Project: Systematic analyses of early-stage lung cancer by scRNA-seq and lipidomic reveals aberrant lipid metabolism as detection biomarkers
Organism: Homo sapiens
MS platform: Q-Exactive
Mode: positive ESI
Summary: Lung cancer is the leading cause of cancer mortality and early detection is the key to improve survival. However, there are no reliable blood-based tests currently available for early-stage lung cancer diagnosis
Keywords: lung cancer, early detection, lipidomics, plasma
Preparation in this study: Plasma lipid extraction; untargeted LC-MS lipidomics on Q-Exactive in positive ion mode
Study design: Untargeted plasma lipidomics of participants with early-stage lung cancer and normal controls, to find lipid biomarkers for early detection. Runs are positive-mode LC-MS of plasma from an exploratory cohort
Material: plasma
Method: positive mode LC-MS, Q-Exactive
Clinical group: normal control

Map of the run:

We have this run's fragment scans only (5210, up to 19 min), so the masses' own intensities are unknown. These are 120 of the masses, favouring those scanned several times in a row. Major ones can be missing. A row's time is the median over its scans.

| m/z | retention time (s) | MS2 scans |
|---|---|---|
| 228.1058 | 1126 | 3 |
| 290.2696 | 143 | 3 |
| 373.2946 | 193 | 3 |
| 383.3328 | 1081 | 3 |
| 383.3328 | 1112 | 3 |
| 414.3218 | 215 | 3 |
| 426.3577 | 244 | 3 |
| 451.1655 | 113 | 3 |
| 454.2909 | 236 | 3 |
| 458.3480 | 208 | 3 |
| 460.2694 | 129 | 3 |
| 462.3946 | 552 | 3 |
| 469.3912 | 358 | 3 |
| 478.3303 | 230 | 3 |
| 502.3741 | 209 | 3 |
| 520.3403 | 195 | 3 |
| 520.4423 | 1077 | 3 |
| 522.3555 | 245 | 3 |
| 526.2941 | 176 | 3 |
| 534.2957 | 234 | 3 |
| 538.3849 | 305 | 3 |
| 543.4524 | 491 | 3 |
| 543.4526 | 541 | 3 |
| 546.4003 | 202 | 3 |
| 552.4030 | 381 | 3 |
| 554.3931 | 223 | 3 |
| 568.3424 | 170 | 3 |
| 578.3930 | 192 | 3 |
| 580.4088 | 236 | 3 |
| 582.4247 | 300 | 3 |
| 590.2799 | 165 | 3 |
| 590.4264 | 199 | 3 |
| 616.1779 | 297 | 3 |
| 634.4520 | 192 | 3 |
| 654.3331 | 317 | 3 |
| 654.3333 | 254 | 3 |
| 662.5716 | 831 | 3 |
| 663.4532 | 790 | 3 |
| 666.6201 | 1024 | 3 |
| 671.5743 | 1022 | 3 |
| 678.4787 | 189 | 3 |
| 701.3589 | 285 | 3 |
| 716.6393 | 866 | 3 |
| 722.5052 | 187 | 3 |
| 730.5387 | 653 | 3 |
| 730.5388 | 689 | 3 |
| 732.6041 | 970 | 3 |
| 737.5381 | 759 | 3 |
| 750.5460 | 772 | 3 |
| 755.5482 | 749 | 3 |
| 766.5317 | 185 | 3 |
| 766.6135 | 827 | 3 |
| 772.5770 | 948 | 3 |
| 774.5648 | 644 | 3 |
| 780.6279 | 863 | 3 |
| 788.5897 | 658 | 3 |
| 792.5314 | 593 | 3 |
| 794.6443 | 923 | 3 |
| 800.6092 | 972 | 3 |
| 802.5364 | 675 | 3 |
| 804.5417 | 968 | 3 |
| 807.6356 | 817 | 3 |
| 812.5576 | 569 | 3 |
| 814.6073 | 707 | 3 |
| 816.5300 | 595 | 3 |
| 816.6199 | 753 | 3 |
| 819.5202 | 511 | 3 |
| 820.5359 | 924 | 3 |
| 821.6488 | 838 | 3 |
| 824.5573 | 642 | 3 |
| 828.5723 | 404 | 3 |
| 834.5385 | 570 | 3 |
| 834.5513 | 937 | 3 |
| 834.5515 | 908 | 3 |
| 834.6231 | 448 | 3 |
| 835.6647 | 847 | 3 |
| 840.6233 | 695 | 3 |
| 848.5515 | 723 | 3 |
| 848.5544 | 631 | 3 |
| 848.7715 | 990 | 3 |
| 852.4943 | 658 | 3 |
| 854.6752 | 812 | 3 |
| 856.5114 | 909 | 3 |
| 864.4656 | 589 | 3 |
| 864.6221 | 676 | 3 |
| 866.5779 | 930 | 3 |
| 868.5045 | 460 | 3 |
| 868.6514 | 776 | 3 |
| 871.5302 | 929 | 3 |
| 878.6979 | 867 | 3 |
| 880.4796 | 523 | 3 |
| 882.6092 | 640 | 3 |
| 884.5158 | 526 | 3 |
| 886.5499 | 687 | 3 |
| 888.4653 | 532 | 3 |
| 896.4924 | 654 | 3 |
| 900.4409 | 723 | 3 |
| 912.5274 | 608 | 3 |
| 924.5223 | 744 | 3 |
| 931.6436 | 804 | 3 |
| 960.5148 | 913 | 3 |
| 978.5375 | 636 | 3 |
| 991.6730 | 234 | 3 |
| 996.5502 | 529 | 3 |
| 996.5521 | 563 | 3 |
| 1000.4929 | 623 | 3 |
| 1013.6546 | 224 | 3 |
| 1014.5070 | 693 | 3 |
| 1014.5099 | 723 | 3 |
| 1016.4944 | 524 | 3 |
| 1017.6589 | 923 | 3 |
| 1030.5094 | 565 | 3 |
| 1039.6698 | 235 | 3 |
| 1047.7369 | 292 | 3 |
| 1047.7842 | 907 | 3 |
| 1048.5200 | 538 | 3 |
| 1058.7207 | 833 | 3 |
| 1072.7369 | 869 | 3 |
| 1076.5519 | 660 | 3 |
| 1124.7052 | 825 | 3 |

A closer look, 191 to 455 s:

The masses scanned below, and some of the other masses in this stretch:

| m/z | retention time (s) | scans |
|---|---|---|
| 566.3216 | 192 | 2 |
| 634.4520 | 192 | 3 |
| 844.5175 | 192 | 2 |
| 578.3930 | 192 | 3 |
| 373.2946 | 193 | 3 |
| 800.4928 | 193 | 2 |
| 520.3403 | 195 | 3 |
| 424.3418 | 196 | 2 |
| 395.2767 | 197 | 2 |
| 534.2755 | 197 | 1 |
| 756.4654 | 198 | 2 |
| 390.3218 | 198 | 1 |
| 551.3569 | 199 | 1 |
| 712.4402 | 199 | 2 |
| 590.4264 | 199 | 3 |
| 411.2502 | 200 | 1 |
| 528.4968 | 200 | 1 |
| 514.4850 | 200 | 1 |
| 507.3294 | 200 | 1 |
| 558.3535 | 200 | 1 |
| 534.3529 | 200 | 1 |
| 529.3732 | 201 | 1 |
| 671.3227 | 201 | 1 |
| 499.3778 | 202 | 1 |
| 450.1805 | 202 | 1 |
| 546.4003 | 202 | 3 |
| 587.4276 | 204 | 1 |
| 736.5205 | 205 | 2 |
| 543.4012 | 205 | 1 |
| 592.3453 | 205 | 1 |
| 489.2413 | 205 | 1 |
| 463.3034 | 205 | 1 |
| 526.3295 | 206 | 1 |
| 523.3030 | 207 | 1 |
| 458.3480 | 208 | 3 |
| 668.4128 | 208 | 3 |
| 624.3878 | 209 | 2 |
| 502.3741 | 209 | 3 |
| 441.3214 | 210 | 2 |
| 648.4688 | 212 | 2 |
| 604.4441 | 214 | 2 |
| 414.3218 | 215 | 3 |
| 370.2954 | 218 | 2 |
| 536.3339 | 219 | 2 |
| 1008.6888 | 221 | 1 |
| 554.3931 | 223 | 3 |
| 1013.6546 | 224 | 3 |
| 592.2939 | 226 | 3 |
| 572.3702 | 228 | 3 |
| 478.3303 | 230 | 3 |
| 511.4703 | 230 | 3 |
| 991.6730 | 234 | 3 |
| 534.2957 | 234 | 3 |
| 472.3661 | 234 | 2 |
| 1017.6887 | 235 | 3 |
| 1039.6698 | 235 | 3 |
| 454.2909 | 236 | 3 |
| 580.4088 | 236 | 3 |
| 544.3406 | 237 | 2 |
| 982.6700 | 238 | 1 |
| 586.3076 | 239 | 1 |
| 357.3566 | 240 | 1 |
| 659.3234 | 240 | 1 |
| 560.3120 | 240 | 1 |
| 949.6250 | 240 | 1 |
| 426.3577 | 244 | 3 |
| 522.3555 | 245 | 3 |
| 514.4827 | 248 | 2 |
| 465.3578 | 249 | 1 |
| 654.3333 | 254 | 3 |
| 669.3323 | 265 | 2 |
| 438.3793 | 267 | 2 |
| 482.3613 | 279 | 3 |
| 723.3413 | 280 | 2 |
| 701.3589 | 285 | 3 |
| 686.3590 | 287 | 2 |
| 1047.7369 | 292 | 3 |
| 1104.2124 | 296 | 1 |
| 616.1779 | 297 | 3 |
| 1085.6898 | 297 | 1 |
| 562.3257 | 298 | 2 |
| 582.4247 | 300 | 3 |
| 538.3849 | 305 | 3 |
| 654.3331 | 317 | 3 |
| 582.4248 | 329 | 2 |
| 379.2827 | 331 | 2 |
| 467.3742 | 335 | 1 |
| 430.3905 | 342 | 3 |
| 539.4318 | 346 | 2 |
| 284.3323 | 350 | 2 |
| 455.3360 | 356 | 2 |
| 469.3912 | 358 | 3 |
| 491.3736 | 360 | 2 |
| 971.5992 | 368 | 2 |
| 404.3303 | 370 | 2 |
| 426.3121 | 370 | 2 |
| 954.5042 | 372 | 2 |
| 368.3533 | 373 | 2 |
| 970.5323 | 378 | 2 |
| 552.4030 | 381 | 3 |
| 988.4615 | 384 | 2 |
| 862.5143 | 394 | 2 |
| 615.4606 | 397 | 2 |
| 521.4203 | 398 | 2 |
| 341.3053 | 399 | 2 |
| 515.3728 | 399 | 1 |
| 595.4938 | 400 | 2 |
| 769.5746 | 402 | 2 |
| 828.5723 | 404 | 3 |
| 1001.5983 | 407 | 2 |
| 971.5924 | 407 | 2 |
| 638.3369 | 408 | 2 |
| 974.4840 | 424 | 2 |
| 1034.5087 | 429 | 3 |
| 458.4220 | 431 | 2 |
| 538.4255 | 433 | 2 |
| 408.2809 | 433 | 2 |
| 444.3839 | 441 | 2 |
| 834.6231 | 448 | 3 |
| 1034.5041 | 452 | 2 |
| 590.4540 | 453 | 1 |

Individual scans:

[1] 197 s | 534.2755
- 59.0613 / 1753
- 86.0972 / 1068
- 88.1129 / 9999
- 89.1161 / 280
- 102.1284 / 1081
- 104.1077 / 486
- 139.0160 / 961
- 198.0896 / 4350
Small ions: 102.1284 C6H16N+, 88.1129 C5H14N+, 86.0972 C5H12N+, 59.0613 C2H7N2+.

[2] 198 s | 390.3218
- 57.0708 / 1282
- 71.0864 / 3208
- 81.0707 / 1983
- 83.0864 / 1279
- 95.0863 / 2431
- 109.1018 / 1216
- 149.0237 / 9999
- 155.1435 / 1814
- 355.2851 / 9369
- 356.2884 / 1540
Ion C21H44NO5+, likely [M+NH4]+ of C21H40O5; structure open.

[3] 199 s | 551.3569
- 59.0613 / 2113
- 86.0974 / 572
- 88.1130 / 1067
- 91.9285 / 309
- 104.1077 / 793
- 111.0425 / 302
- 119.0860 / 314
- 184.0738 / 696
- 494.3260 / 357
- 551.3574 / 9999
Small ions: 104.1077 C5H14NO+, 88.1130 C5H14N+, 86.0974 C5H12N+, 59.0613 C2H7N2+.

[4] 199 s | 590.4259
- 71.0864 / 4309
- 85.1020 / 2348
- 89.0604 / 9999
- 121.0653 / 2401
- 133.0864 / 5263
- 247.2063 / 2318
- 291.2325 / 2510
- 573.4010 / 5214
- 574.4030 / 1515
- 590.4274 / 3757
Tentatively CCCCCCCCCc1ccc(OCCOCCOCCOCCOCCOCCOCCOCCO)cc1 or a related isomer (C31H56O9, [M+NH4]+).
Possible structures for C31H56O9 [M+NH4]+ (probability): 0.30 CCCCCCCCCc1ccc(OCCOCCOCCOCCOCCOCCOCCOCCO)cc1; 0.15 CCCCCCC(C)(C)c1ccc(OCCOCCOCCOCCOCCOCCOCCOCCO)cc1; 0.03 CCC(C)CCC(CC)c1ccc(OCCOCCOCCOCCOCCOCCOCCOCCO)cc1; 0.52 something else

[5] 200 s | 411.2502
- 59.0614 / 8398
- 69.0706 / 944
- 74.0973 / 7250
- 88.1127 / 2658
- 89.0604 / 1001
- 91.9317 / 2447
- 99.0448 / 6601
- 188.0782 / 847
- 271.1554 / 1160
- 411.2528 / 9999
Comes out with scan 2, and the two masses fit one molecule, C21H40O5, as [M+NH4]+ there and [M+K]+ here. So this ion is probably C21H40KO5+.

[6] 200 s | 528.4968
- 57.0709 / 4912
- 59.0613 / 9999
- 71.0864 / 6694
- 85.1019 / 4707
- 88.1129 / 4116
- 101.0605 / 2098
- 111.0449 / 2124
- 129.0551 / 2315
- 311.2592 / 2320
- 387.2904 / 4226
Composition C32H66NO4+; not identified further.

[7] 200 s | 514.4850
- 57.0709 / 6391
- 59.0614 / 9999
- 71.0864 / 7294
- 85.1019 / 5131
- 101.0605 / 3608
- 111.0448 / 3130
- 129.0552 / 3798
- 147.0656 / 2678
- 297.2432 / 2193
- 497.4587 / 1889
Ion C31H64NO4+, likely [M+NH4]+ of C31H60O4; structure open. Class: Fatty Acyls.
Possible structures for C31H60O4 [M+NH4]+ (probability): 0.11 1-O-dodecyl 6-O-tridecyl hexanedioate, CCCCCCCCCCCCCOC(=O)CCCCC(=O)OCCCCCCCCCCCC; 0.04 CC(C)CCCCCCCCCCOC(=O)CCCCC(=O)OCCCCCCCCCC(C)C (in silico); 0.85 something else

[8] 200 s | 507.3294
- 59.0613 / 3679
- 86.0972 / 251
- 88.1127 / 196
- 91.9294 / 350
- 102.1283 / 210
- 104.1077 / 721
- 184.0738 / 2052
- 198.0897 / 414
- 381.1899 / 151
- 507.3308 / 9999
Small ions: 104.1077 C5H14NO+, 102.1283 C6H16N+, 88.1127 C5H14N+, 86.0972 C5H12N+, 59.0613 C2H7N2+.

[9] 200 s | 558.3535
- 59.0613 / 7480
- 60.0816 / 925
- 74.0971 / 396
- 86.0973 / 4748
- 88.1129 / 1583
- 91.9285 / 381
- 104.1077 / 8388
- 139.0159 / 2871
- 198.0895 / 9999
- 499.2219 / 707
Tentatively the lipid LPC 21:4 (C29H52NO7P, [M+H]+).

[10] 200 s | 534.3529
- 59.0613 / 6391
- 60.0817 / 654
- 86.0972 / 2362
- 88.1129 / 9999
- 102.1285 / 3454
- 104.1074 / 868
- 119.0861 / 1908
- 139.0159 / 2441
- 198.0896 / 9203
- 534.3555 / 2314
Tentative composition C27H53NO7P+. Class: Glycerophospholipids.
Possible structures for C27H53NO7P [M]+ (probability): 0.10 CCCCCC=CCC=CCCCCCCCC(=O)OCC(O)COP(=O)(OC)OCC[N+](C)(C)C (in silico); 0.03 CCCCCC=CCC=CCCCCCCCC(=O)OC(CO)COP(=O)(OC)OCC[N+](C)(C)C (in silico); 0.87 something else

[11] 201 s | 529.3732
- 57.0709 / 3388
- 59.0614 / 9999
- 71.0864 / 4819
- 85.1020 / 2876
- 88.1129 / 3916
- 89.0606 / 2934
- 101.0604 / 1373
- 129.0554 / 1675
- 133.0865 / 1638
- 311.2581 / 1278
Tentative composition C29H53O8+.

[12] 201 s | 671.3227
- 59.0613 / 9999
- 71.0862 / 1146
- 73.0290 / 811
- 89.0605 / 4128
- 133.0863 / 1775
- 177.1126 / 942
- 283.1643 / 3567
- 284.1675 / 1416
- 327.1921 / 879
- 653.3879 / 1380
Small ions: 89.0605 C4H9O2+, 73.0290 C3H5O2+, 71.0862 C5H11+, 59.0613 C2H7N2+.

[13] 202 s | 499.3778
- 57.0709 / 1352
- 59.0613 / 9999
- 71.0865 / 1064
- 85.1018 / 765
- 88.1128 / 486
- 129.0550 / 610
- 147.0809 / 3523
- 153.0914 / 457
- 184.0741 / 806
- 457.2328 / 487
Tentative composition C27H51N2O6+. This spectrum alone may not be enough to confirm it.

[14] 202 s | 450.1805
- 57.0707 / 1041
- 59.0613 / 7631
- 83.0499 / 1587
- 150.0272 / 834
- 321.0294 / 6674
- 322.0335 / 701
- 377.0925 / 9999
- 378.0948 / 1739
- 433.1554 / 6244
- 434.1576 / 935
Precursor loses NH3 to 433.1554. Small ions: 59.0613 C2H7N2+, 57.0707 C4H9+.

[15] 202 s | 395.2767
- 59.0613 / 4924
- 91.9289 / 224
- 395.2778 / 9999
Elutes with scan 2, and the two masses fit one molecule, C21H40O5, as [M+NH4]+ there and [M+Na]+ here. The ion is then C21H40NaO5+.

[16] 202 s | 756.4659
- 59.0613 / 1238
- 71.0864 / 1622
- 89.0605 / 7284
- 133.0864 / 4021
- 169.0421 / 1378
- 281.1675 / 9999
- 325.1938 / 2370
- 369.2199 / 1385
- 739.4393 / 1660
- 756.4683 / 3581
Ranked ion formulas (unconfirmed): C38H66N3O12+, score 0.42. Precursor loses NH3 to 739.4393. Small ions: 89.0605 C4H9O2+, 71.0864 C5H11+, 59.0613 C2H7N2+.

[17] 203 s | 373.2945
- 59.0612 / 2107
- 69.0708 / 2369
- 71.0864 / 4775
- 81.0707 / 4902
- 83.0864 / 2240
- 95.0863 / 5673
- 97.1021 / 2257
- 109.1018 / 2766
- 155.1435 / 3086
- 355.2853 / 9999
[M+H]+ of MG 18:1;O, C21H40O5.

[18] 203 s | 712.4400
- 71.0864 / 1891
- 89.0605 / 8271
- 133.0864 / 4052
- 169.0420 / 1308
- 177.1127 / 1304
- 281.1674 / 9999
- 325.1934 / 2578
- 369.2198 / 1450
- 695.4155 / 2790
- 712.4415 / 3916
Ranked ion formulas (unconfirmed): C36H62N3O11+, score 0.38; C34H67NO12P+, score 0.15. Precursor loses NH3 to 695.4155. Small ions: 89.0605 C4H9O2+, 71.0864 C5H11+.

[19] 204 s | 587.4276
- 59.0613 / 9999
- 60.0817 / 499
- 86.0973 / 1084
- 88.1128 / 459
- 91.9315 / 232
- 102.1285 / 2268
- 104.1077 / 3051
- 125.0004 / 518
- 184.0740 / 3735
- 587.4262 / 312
Small ions: 104.1077 C5H14NO+, 102.1285 C6H16N+, 86.0973 C5H12N+, 59.0613 C2H7N2+.

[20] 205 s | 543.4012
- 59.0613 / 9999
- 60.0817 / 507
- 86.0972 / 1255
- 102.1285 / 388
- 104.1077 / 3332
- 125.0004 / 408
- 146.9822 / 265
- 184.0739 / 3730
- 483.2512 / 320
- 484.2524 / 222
Small ions: 104.1077 C5H14NO+, 86.0972 C5H12N+, 60.0817 C3H10N+, 59.0613 C2H7N2+.

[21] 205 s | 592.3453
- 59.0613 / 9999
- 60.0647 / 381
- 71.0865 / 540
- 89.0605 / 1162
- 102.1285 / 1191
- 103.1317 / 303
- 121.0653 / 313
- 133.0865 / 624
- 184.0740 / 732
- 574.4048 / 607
Small ions: 102.1285 C6H16N+, 89.0605 C4H9O2+, 71.0865 C5H11+, 59.0613 C2H7N2+.

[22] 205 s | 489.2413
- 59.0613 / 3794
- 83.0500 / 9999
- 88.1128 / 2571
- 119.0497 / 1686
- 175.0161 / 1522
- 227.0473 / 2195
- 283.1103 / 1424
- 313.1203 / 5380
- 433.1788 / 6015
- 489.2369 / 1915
Precursor loses C4H8 to 433.1788. Small ions: 88.1128 C5H14N+, 59.0613 C2H7N2+.

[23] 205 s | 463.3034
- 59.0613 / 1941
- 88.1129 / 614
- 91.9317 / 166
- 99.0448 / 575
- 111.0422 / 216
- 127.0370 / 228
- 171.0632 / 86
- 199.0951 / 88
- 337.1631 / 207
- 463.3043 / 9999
Composition C25H44NaO6+; not identified further. Another ion of the same compound would help confirm this.

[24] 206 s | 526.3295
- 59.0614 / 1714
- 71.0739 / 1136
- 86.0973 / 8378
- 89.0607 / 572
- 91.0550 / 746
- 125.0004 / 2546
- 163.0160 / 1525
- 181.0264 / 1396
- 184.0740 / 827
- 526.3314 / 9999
Small ions: 91.0550 C7H7+, 89.0607 C4H9O2+, 86.0973 C5H12N+, 59.0614 C2H7N2+.

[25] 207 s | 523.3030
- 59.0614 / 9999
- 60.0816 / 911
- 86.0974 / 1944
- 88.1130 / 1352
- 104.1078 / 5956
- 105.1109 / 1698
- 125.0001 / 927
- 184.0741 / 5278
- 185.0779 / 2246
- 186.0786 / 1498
Small ions: 104.1078 C5H14NO+, 88.1130 C5H14N+, 86.0974 C5H12N+, 60.0816 C3H10N+, 59.0614 C2H7N2+.

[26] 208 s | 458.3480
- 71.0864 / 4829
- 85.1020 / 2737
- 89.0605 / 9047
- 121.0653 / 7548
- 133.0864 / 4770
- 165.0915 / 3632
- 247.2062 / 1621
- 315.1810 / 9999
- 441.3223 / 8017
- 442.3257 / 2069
Ion C25H48NO6+, likely [M+NH4]+ of C25H44O6; structure open. Class: Benzene and substituted derivatives.
Possible structures for C25H44O6 [M+NH4]+ (probability): 0.28 CCCCCCC(C)(C)c1ccc(OCCOCCOCCOCCOCCO)cc1; 0.14 CCCCCCCCCc1ccc(OCCOCCOCCOCCOCCO)cc1; 0.58 something else

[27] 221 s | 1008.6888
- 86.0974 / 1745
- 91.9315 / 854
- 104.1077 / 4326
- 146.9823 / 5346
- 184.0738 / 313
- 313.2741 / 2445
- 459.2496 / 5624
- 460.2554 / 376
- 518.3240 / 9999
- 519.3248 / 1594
Small ions: 104.1077 C5H14NO+, 86.0974 C5H12N+.

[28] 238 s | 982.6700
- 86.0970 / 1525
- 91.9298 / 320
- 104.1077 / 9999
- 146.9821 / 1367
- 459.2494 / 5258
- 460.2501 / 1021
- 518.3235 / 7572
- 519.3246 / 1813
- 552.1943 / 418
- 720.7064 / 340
Small ions: 104.1077 C5H14NO+, 86.0970 C5H12N+.

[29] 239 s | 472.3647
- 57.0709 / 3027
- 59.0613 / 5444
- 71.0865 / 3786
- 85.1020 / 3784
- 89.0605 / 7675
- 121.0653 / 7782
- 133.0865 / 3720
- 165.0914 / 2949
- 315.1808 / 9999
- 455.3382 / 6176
Ion C26H50NO6+, likely [M+NH4]+ of C26H46O6; structure open.

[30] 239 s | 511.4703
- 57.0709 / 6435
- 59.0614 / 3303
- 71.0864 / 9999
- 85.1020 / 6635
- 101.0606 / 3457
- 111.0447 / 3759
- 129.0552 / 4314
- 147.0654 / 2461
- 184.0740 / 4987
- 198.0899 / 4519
Small ions: 85.1020 C6H13+, 71.0864 C5H11+, 59.0614 C2H7N2+, 57.0709 C4H9+.

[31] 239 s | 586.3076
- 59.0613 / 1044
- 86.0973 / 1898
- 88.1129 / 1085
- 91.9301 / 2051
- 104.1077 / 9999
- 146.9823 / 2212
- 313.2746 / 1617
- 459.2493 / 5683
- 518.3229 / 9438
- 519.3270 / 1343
Small ions: 104.1077 C5H14NO+, 88.1129 C5H14N+, 86.0973 C5H12N+, 59.0613 C2H7N2+.

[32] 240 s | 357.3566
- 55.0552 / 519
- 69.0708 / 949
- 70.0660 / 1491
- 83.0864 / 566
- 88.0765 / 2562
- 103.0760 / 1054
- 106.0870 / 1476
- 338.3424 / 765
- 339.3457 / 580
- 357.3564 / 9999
Ranked ion formulas (unconfirmed): C20H45N4O+, score 0.29. Precursor loses H2O to 339.3457. Small ions: 106.0870 C4H12NO2+, 88.0765 C4H10NO+, 83.0864 C6H11+, 70.0660 C4H8N+, 69.0708 C5H9+.

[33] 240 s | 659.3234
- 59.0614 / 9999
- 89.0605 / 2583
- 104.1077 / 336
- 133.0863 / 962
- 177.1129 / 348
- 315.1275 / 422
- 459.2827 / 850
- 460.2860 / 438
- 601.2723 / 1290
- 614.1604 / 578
Small ions: 89.0605 C4H9O2+, 59.0614 C2H7N2+.

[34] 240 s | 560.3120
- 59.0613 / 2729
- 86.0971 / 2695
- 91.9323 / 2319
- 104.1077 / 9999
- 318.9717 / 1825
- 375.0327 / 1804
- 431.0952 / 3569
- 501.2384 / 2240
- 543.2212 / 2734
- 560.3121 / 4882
Ion C26H52KNO7P+, likely [M+K]+ of C26H52NO7P; structure open. Class: Glycerophospholipids.

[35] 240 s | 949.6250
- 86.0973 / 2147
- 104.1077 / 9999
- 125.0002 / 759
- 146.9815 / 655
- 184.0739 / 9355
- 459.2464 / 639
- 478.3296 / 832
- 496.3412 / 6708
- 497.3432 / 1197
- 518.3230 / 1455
Small ions: 104.1077 C5H14NO+, 86.0973 C5H12N+.

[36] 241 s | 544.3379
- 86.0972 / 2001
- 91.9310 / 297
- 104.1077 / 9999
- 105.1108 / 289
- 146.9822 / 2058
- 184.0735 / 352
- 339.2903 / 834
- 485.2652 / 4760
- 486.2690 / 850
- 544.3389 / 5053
Comes out with scan 34, and the two masses fit one molecule, C26H52NO7P, as [M+K]+ there and [M+Na]+ here. [M+Na]+ of LPC 18:1, C26H52NO7P; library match, given at the level the spectrum supports. Compound class: lysophosphatidylcholine.

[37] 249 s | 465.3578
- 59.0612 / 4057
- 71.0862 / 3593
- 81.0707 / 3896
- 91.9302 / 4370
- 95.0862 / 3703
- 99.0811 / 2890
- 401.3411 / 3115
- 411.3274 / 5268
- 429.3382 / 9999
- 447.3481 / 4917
Composition C28H49O5+; not identified further.

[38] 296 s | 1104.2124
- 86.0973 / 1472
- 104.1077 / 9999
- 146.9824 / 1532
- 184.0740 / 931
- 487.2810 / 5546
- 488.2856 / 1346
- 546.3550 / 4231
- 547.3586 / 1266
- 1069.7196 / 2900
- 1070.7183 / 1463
Small ions: 104.1077 C5H14NO+, 86.0973 C5H12N+.

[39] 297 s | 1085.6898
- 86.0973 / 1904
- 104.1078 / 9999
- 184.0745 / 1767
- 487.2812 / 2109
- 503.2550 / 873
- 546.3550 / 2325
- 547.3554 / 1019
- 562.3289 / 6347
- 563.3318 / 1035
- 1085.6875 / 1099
Composition C52H108KN2O14P2+; not identified further. Another ion of the same compound would help confirm this.

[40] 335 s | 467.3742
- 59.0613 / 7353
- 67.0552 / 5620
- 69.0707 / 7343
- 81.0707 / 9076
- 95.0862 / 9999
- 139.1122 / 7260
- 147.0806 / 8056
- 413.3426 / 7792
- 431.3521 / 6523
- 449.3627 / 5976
Composition C28H51O5+; not identified further.

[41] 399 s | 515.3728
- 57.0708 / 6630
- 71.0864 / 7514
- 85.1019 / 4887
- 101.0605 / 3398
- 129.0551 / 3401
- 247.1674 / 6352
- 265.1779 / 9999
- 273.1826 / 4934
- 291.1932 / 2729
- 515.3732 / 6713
Tentative composition C30H52NaO5+. This scan alone may not settle the call.

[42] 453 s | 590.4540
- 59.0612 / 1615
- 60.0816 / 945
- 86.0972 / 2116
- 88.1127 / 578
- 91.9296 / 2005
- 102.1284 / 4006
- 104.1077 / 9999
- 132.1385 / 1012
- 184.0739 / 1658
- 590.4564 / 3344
Composition C32H65NO6P+; not identified further.

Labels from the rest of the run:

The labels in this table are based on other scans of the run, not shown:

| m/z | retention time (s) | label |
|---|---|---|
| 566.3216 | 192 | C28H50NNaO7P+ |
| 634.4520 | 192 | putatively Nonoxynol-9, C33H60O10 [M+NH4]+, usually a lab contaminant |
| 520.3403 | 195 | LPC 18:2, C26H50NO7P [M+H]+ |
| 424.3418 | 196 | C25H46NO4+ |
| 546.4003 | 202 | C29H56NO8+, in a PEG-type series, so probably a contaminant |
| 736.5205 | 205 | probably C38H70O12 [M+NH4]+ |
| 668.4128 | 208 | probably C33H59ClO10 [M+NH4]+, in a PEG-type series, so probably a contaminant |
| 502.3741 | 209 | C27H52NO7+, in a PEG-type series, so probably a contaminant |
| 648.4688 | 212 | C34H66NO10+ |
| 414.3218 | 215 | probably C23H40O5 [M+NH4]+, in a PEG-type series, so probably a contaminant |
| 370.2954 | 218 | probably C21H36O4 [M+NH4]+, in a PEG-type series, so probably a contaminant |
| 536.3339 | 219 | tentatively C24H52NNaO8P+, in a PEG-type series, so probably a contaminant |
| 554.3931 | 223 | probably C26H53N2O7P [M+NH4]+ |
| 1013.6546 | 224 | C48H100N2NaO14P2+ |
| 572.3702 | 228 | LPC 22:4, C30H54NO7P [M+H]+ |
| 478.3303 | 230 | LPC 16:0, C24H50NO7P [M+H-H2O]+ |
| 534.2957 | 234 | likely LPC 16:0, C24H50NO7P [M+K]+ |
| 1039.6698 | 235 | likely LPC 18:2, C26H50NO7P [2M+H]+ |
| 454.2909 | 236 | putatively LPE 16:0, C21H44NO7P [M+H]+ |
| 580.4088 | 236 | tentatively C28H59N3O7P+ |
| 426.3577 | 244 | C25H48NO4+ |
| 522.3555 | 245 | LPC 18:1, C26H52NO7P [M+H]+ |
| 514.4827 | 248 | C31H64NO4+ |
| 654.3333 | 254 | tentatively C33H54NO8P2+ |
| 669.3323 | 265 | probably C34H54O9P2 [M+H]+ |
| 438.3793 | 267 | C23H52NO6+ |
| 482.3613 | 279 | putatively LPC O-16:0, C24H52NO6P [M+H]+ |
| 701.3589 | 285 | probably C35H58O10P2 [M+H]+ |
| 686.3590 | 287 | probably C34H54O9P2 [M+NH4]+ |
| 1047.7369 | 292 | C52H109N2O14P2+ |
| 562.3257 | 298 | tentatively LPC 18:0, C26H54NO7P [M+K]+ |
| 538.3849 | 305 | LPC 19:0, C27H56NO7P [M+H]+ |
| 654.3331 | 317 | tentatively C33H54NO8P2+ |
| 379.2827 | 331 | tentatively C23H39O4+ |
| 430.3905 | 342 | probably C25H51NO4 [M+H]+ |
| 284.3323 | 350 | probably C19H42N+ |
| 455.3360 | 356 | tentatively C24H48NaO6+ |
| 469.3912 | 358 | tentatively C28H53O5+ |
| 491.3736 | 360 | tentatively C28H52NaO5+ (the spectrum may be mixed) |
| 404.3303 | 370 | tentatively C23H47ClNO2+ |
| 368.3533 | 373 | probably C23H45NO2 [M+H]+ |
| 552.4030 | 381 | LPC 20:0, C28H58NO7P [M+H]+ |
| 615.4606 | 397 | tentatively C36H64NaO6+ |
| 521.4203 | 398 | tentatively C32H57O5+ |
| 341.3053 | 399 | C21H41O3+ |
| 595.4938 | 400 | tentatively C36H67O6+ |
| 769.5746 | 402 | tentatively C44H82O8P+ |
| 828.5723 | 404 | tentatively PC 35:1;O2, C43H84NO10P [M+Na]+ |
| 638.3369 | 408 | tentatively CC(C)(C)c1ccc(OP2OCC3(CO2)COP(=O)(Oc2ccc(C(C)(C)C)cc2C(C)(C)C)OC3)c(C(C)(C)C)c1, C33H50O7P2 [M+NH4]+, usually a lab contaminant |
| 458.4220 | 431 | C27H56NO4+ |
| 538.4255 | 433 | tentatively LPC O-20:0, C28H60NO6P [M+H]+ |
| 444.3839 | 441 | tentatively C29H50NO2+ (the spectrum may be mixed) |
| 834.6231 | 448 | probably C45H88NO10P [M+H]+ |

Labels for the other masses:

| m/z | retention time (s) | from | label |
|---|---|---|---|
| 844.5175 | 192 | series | probably an ethoxylated polymer, in a series with steps of C2H4O |
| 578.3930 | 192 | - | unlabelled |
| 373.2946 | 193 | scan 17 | MG 18:1;O, C21H40O5 [M+H]+ |
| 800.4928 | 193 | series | probably an ethoxylated polymer, in a series with steps of C2H4O |
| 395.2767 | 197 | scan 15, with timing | probably [M+Na]+ of the molecule that gives 373.2946 (MG 18:1;O) |
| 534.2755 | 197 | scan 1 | unlabelled |
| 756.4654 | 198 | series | probably an ethoxylated polymer, in a series with steps of C2H4O |
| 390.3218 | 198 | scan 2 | probably C21H40O5 [M+NH4]+ |
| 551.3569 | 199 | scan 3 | unlabelled |
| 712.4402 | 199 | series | probably an ethoxylated polymer, in a series with steps of C2H4O |
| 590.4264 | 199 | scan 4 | tentatively CCCCCCCCCc1ccc(OCCOCCOCCOCCOCCOCCOCCOCCO)cc1 or an isomer, C31H56O9 [M+NH4]+, usually a lab contaminant |
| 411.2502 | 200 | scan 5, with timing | probably [M+K]+ of the molecule that gives 390.3218 (C21H40O5) |
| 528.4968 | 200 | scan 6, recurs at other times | C32H66NO4+ (perhaps background, or a peak's tail) |
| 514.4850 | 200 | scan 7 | probably C31H60O4 [M+NH4]+ |
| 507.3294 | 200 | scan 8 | unlabelled |
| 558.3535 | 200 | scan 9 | tentatively LPC 21:4, C29H52NO7P [M+H]+ |
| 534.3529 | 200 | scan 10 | tentatively C27H53NO7P+ |
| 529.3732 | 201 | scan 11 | tentatively C29H53O8+ |
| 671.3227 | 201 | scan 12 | unlabelled |
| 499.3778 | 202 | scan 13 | tentatively C27H51N2O6+ |
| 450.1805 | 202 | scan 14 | unlabelled |
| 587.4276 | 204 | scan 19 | unlabelled |
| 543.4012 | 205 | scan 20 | unlabelled |
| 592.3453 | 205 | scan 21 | unlabelled |
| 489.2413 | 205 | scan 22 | unlabelled |
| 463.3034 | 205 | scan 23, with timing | probably [M+Na]+ of the molecule that gives 458.3480 (C25H44O6), in a PEG-type series, so probably a contaminant |
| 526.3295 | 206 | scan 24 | unlabelled |
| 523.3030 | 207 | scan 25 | unlabelled |
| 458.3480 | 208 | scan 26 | probably C25H44O6 [M+NH4]+, in a PEG-type series, so probably a contaminant |
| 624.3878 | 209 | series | probably an ethoxylated polymer, in a series with steps of C2H4O |
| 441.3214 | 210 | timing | probably [M+H]+ of the molecule that gives 458.3480 (C25H44O6), in a PEG-type series, so probably a contaminant |
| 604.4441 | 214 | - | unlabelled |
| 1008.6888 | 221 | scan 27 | unlabelled |
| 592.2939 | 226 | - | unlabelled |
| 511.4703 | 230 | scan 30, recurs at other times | unlabelled (perhaps background, or a peak's tail) |
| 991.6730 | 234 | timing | probably [2M+H]+ of the molecule that gives 534.2957 (likely LPC 16:0) |
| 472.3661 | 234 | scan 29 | probably C26H46O6 [M+NH4]+ |
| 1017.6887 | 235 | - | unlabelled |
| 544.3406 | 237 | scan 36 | putatively LPC 18:1, C26H52NO7P [M+Na]+ |
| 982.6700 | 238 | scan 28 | unlabelled |
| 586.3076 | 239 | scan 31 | unlabelled |
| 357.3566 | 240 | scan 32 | unlabelled |
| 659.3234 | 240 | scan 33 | unlabelled |
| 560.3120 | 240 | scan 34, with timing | probably [M+K]+ of the molecule that gives 544.3406 (putatively LPC 18:1) |
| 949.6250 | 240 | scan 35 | unlabelled |
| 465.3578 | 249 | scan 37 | C28H49O5+ |
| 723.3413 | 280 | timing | probably [M+Na]+ of the molecule that gives 701.3589 (C35H58O10P2) |
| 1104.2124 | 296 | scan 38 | unlabelled |
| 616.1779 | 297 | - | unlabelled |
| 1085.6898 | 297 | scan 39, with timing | probably [2M+K]+ of the molecule that gives 562.3257 (tentatively LPC 18:0) |
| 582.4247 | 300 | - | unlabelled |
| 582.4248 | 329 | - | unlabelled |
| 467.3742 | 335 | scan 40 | C28H51O5+ |
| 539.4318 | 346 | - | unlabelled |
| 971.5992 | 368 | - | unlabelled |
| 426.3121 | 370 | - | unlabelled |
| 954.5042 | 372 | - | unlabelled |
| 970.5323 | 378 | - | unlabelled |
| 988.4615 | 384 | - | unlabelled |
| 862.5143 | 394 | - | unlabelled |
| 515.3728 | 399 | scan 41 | tentatively C30H52NaO5+ |
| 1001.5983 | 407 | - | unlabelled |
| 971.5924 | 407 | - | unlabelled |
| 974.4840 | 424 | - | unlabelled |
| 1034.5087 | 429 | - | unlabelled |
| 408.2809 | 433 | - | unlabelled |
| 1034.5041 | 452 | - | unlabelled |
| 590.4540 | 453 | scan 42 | C32H65NO6P+ |

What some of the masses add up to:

- At 193 s, 2 masses probably come from one molecule, MG 18:1;O (C21H40O5): 373.2946 [M+H]+ and 395.2767 [M+Na]+.
- At 198 s, 2 masses probably come from one molecule, C21H40O5: 390.3218 [M+NH4]+ and 411.2502 [M+K]+.
- At 208 s, 3 masses probably come from one molecule, C25H44O6, in a PEG-type series, so probably a contaminant: 458.3480 [M+NH4]+, 441.3214 [M+H]+ and 463.3034 [M+Na]+.
- At 234 s, 2 masses probably come from one molecule, likely LPC 16:0 (C24H50NO7P): 534.2957 [M+K]+ and 991.6730 [2M+H]+.
- At 237 s, 2 masses probably come from one molecule, putatively LPC 18:1 (C26H52NO7P): 544.3406 [M+Na]+ and 560.3120 [M+K]+.
- At 285 s, 2 masses probably come from one molecule, C35H58O10P2: 701.3589 [M+H]+ and 723.3413 [M+Na]+.
- At 298 s, 2 masses probably come from one molecule, tentatively LPC 18:0 (C26H54NO7P): 562.3257 [M+K]+ and 1085.6898 [2M+K]+.